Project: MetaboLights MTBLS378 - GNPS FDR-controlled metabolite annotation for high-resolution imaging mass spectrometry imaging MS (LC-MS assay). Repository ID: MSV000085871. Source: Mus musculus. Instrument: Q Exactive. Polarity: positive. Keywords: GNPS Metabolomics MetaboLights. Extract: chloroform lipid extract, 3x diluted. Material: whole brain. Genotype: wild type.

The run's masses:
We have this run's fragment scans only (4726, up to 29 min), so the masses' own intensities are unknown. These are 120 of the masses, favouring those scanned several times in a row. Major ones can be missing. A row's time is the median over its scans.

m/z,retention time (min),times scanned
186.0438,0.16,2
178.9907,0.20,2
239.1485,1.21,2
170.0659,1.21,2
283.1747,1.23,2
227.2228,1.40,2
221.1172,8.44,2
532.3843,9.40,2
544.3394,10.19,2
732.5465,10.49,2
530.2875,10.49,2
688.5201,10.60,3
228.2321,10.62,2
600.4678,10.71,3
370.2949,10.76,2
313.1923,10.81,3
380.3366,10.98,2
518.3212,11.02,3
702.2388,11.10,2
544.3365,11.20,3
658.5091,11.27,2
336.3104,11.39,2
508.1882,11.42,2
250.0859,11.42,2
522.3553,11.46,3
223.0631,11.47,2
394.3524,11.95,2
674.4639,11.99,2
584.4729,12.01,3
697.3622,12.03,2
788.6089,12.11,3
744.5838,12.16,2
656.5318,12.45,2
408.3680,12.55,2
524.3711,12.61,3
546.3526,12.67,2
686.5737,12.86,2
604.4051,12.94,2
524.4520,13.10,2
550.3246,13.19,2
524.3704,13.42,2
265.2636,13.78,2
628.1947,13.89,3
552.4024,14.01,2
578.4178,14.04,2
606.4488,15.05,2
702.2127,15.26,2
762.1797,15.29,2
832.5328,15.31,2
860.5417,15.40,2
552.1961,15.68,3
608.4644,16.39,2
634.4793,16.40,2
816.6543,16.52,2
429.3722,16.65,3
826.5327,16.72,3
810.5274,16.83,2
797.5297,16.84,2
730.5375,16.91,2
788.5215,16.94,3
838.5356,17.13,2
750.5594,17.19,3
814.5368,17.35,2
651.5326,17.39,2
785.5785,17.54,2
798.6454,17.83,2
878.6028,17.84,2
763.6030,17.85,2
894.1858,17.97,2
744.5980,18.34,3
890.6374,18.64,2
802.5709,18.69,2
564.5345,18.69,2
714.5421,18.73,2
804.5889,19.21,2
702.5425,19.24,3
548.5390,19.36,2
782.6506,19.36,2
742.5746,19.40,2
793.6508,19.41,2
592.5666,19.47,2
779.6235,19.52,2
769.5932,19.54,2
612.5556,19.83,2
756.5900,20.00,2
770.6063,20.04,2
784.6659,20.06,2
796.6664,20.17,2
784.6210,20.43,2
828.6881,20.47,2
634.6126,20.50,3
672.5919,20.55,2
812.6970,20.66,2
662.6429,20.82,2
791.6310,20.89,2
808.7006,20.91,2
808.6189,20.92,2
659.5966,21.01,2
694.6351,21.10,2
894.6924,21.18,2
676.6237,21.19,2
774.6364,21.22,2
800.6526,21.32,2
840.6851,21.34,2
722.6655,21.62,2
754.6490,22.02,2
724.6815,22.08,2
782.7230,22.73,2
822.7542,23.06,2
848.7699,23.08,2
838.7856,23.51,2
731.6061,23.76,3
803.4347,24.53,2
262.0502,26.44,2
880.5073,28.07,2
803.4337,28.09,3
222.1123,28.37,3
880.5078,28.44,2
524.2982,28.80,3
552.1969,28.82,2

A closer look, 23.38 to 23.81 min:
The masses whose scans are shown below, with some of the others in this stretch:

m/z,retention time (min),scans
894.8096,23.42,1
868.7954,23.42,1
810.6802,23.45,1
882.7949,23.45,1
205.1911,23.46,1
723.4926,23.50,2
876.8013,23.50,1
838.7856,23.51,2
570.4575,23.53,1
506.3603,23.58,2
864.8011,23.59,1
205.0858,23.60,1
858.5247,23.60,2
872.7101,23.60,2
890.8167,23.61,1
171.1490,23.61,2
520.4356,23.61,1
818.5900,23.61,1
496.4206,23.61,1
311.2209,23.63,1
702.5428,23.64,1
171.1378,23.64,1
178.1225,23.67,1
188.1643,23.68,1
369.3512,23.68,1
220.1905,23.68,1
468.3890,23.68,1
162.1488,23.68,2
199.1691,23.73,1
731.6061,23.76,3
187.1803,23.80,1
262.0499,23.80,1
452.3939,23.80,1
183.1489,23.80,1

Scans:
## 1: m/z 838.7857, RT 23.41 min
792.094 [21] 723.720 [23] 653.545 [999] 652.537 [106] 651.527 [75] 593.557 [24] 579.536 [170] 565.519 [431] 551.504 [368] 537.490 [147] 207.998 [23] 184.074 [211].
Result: [M+NH4]+ of TG 49:0, C52H100O6 (rule-based lipid annotation).
Peak assignments:
  537.490 C34H65O4+
  551.504 C35H67O4+
  565.519 C36H69O4+
  579.536 C37H71O4+

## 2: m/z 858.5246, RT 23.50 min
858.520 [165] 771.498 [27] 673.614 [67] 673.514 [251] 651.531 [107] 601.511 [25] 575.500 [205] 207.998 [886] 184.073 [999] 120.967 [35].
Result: Ion formula C46H78NNaO10P+; adduct and structure open. (p = 0.94). Likely class: Glycerophospholipids.
Peak assignments:
  207.998 C3H8NNaO6P+
  575.500 C35H68NaO4+
  858.520 precursor

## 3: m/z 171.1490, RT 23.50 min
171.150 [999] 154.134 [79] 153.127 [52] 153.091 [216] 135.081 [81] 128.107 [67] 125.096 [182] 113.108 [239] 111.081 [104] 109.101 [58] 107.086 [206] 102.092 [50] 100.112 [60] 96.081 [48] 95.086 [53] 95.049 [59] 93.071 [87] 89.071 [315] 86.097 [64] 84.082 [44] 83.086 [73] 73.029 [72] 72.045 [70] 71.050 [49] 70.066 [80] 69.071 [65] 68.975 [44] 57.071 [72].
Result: C9H19N2O+; most likely C9H18N2O as [M+H]+. No structure assigned. (p = 0.70).
Peak assignments:
  57.071 C4H9+
  69.071 C5H9+
  70.066 C4H8N+
  71.050 C4H7O+
  72.045 C3H6NO+
  83.086 C6H11+
  89.071 C3H9N2O+
  93.071 C7H9+
  95.086 C7H11+
  96.081 C6H10N+
  100.112 C6H14N+
  102.092 C5H12NO+
  107.086 C8H11+
  109.101 C8H13+
  111.081 C7H11O+
  113.108 C6H13N2+
  125.096 C8H13O+
  128.107 C7H14NO+
  171.150 precursor

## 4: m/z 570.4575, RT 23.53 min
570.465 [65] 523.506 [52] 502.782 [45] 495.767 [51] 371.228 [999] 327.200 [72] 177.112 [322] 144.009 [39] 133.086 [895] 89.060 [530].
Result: C29H64NO9+; most likely C29H60O9 as [M+NH4]+. No structure assigned. (p = 0.92).
Possible structures for C29H60O9 [M+NH4]+ (probability):
  CCCCCCCCCCCC(C)OCCOCCOCCOCCOCCOCCOCCOCCO: 23%
  CCCCCCCCCCCCCOCCOCCOCCOCCOCCOCCOCCOCCO: 6%
  CCCCCCC(CCCCCC)OCCOCCOCCOCCOCCOCCOCCOCCO (in silico): 3%
  something else: 68%
Peak assignments:
  89.060 C4H9O2+
  133.086 C6H13O3+
  177.112 C8H17O4+
  327.200 C14H31O8+
  371.228 C16H35O9+

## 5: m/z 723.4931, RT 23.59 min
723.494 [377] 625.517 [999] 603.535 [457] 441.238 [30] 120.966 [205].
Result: C39H73NaO8P+; most likely C39H73O8P as [M+Na]+. No structure assigned. (p = 0.97). Likely class: Glycerophospholipids.
Peak assignments:
  603.535 C37H72NaO4+
  625.517 C39H70NaO4+
  723.494 precursor

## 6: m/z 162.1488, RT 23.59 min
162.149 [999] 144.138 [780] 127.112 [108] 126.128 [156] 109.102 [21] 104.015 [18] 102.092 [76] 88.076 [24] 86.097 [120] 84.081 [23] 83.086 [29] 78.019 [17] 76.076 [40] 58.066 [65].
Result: Ion formula C8H20NO2+; adduct and structure open. (p = 0.99).
Peak assignments:
  58.066 C3H8N+
  76.076 C3H10NO+
  86.097 C5H12N+
  102.092 C5H12NO+
  126.128 C8H16N+
  127.112 C8H15O+
  144.138 C8H18NO+
  162.149 precursor

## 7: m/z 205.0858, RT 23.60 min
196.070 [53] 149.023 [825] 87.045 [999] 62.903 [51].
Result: Ion formula C12H13O3+; adduct and structure open. (p = 0.94).
Peak assignments:
  87.045 C4H7O2+
  149.023 C8H5O3+

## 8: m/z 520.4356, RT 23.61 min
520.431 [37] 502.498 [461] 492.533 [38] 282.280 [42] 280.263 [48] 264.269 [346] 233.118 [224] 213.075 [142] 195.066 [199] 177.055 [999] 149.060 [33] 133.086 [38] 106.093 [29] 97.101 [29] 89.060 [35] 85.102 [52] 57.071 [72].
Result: Ion formula C32H58NO4+; adduct and structure open. (p = 0.99). Likely class: Cinnamic acids and derivatives.
Peak assignments:
  57.071 C4H9+
  85.102 C6H13+
  177.055 C10H9O3+
  195.066 C10H11O4+
  233.118 C14H17O3+
  264.269 C18H34N+
  280.263 C18H34NO+
  282.280 C18H36NO+
  520.431 precursor

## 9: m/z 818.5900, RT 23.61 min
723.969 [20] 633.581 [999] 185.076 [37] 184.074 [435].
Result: Lipid: PS 38:1 (C44H84NO10P, [M+H]+).
Peak assignments:
  633.581 C41H77O4+

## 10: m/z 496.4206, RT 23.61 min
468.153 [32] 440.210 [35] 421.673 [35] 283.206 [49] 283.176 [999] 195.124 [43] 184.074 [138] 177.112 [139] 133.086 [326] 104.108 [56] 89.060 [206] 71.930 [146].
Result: C26H58NO7+; most likely C26H54O7 as [M+NH4]+. No structure assigned. (p = 0.91).
Possible structures for C26H54O7 [M+NH4]+ (probability):
  3,6,9,12,15,18-Hexaoxadotriacontan-1-ol, CCCCCCCCCCCCCCOCCOCCOCCOCCOCCOCCO: 28%
  CCCCCCCCCCCCC(C)OCCOCCOCCOCCOCCOCCO (in silico): 7%
  something else: 65%
Peak assignments:
  283.176 C12H27O7+

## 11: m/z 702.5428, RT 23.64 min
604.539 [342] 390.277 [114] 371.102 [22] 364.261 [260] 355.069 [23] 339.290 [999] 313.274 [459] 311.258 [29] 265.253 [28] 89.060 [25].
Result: Ion formula C39H77NO7P+; adduct and structure open. (p = 1.00). Likely class: Glycerophospholipids.
Peak assignments:
  313.274 C19H37O3+
  339.290 C21H39O3+
  364.261 C18H39NO4P+
  390.277 C20H41NO4P+

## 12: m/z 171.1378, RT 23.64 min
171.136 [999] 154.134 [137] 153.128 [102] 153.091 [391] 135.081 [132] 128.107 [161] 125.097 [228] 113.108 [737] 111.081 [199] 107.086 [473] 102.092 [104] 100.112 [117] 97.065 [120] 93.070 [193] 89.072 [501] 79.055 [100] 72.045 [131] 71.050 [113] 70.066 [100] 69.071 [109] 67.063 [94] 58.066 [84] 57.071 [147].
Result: Mass differences fit H2O to 153.128, C2H6O to 125.097. Small ions: 153.128 C10H17O+, 128.107 C7H14NO+, 125.097 C8H13O+, 113.108 C6H13N2+, 111.081 C7H11O+, 100.112 C6H14N+, 97.065 C6H9O+, 69.071 C5H9+. No confident formula. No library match.

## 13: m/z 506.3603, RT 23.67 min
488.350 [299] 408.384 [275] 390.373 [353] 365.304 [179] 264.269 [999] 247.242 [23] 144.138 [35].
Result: Lipid CerP 26:1;O2 (C26H52NO6P, [M+H]+); chains and positions are not fixed. (p = 0.96).
Peak assignments:
  264.269 C18H34N+
  365.304 C23H41O3+
  408.384 C26H50NO2+
  488.350 C26H51NO5P+

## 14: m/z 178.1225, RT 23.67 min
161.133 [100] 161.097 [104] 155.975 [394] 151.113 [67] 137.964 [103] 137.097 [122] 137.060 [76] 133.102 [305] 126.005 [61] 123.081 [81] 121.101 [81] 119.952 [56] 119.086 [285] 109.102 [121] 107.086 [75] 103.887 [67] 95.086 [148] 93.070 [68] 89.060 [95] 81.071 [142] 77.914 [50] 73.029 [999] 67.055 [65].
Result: Ion formula probably C11H16NO+. This spectrum alone may not be enough to confirm it. Much of the strong signal is not assigned to this ion.

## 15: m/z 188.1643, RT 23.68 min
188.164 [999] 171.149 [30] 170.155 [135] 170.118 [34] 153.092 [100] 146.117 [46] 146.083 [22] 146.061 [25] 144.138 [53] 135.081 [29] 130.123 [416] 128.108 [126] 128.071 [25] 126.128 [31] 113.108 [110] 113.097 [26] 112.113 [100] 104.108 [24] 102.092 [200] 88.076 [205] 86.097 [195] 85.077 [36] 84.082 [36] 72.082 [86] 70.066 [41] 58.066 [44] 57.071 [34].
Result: Ion formula C10H22NO2+; adduct and structure open. (p = 1.00).
Peak assignments:
  57.071 C4H9+
  58.066 C3H8N+
  70.066 C4H8N+
  72.082 C4H10N+
  84.082 C5H10N+
  86.097 C5H12N+
  88.076 C4H10NO+
  102.092 C5H12NO+
  104.108 C5H14NO+
  112.113 C7H14N+
  113.097 C7H13O+
  126.128 C8H16N+
  128.108 C7H14NO+
  130.123 C7H16NO+
  144.138 C8H18NO+
  146.117 C7H16NO2+
  170.155 C10H20NO+
  188.164 precursor

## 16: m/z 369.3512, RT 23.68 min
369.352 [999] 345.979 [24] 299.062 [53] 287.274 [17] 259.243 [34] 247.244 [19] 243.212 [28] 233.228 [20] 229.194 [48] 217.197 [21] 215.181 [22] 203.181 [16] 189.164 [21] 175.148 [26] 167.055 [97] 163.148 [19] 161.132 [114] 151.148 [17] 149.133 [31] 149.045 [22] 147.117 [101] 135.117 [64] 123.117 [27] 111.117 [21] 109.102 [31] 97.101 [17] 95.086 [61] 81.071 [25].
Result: Cholesterol, CC(C)CCCC(C)C1CCC2C3CC=C4CC(O)CCC4(C)C3CCC12C or a close isomer (C27H46O, [M+H-H2O]+). (p = 0.93).
Possible structures (probability):
  Cholesterol, CC(C)CCCC(C)C1CCC2C3CC=C4CC(O)CCC4(C)C3CCC12C as [M+H-H2O]+: 31%
  CCCCCCC(C)C1CCC2C3CC=C4CC(O)CCC4(C)C3CCC12C as [M+H-H2O]+: 13%
  CC(C)CCCC(C)C1CC2C3CC=C4CC(O)CCC4(C)C3CCC2(C)C1 as [M+H-H2O]+: 12%
  5-beta-cholestan-3-beta,6-beta-diol, CC(C)CCCC(C)C1CCC2C3CC(O)C4CC(O)CCC4(C)C3CCC12C as [M+H-2H2O]+: 6%
  CC(CCC(C)(C)C)C1CCC2C3CC=C4CC(O)CCC4(C)C3CCC12C as [M+H-H2O]+: 5%
  something else: 33%
Peak assignments:
  81.071 C6H9+
  95.086 C7H11+
  97.101 C7H13+
  109.102 C8H13+
  111.117 C8H15+
  123.117 C9H15+
  135.117 C10H15+
  147.117 C11H15+
  149.133 C11H17+
  151.148 C11H19+
  161.132 C12H17+
  163.148 C12H19+
  175.148 C13H19+
  189.164 C14H21+
  229.194 C17H25+
  259.243 C19H31+
  287.274 C21H35+
  369.352 precursor

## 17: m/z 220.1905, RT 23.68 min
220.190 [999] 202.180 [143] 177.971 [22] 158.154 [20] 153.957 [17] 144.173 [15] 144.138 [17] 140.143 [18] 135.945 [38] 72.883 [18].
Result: Ion formula C11H26NO3+; adduct and structure open. (p = 0.95).
Peak assignments:
  140.143 C9H18N+
  144.138 C8H18NO+
  158.154 C9H20NO+
  202.180 C11H24NO2+
  220.190 precursor

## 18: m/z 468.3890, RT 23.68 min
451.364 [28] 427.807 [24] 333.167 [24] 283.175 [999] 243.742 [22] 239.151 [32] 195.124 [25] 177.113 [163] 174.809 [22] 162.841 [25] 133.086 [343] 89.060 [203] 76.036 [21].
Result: C24H54NO7+; most likely C24H50O7 as [M+NH4]+. No structure assigned. (p = 0.93). Likely class: Organooxygen compounds.
Peak assignments:
  283.175 C12H27O7+

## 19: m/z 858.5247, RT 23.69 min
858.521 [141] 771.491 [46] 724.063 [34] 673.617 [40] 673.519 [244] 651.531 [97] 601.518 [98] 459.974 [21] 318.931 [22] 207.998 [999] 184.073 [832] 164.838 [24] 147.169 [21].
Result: C46H78NNaO10P+; most likely C46H78NO10P as [M+Na]+. No structure assigned. (p = 0.94). Likely class: Glycerophospholipids.
Peak assignments:
  207.998 C3H8NNaO6P+
  858.521 precursor

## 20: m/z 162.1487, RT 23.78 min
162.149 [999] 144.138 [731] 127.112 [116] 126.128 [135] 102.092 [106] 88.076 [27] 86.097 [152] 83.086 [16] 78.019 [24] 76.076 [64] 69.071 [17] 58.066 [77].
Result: Ion formula C8H20NO2+; adduct and structure open. (p = 0.99).
Peak assignments:
  58.066 C3H8N+
  76.076 C3H10NO+
  86.097 C5H12N+
  102.092 C5H12NO+
  126.128 C8H16N+
  127.112 C8H15O+
  144.138 C8H18NO+
  162.149 precursor

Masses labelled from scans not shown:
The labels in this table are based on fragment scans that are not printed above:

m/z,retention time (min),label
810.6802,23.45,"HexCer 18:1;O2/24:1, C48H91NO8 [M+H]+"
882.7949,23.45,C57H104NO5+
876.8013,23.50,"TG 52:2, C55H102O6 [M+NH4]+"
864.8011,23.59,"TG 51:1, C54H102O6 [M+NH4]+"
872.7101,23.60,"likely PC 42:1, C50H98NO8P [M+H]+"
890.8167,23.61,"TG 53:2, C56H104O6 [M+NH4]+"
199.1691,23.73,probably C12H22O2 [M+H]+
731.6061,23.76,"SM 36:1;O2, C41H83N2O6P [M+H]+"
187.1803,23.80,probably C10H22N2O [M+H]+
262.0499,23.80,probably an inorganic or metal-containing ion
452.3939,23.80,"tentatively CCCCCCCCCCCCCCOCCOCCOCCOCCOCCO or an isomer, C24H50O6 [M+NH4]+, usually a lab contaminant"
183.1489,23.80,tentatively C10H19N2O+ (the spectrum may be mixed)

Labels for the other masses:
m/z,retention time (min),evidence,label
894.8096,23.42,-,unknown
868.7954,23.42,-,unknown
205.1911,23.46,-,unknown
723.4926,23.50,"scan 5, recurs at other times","probably C39H73O8P [M+Na]+ (perhaps background, or a peak's tail)"
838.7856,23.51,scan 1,"TG 49:0, C52H100O6 [M+NH4]+"
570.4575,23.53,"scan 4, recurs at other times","probably C29H60O9 [M+NH4]+ (perhaps background, or a peak's tail)"
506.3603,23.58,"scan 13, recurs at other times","CerP 26:1;O2, C26H52NO6P [M+H]+ (perhaps background, or a peak's tail)"
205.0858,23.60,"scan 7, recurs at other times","C12H13O3+ (perhaps background, or a peak's tail)"
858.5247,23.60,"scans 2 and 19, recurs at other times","probably C46H78NO10P [M+Na]+ (perhaps background, or a peak's tail)"
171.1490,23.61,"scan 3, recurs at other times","probably C9H18N2O [M+H]+ (perhaps background, or a peak's tail)"
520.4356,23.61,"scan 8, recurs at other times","C32H58NO4+ (perhaps background, or a peak's tail)"
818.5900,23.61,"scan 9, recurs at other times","PS 38:1, C44H84NO10P [M+H]+ (perhaps background, or a peak's tail)"
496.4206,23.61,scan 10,probably C26H54O7 [M+NH4]+
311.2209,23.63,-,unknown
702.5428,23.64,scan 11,C39H77NO7P+
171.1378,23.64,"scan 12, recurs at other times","unknown (perhaps background, or a peak's tail)"
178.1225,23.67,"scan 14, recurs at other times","tentatively C11H16NO+ (the spectrum may be mixed) (perhaps background, or a peak's tail)"
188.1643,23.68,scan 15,C10H22NO2+
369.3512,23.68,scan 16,"Cholesterol or an isomer, C27H46O [M+H-H2O]+"
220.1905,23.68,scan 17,C11H26NO3+
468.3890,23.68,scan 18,probably C24H50O7 [M+NH4]+
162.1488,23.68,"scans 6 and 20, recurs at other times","C8H20NO2+ (perhaps background, or a peak's tail)"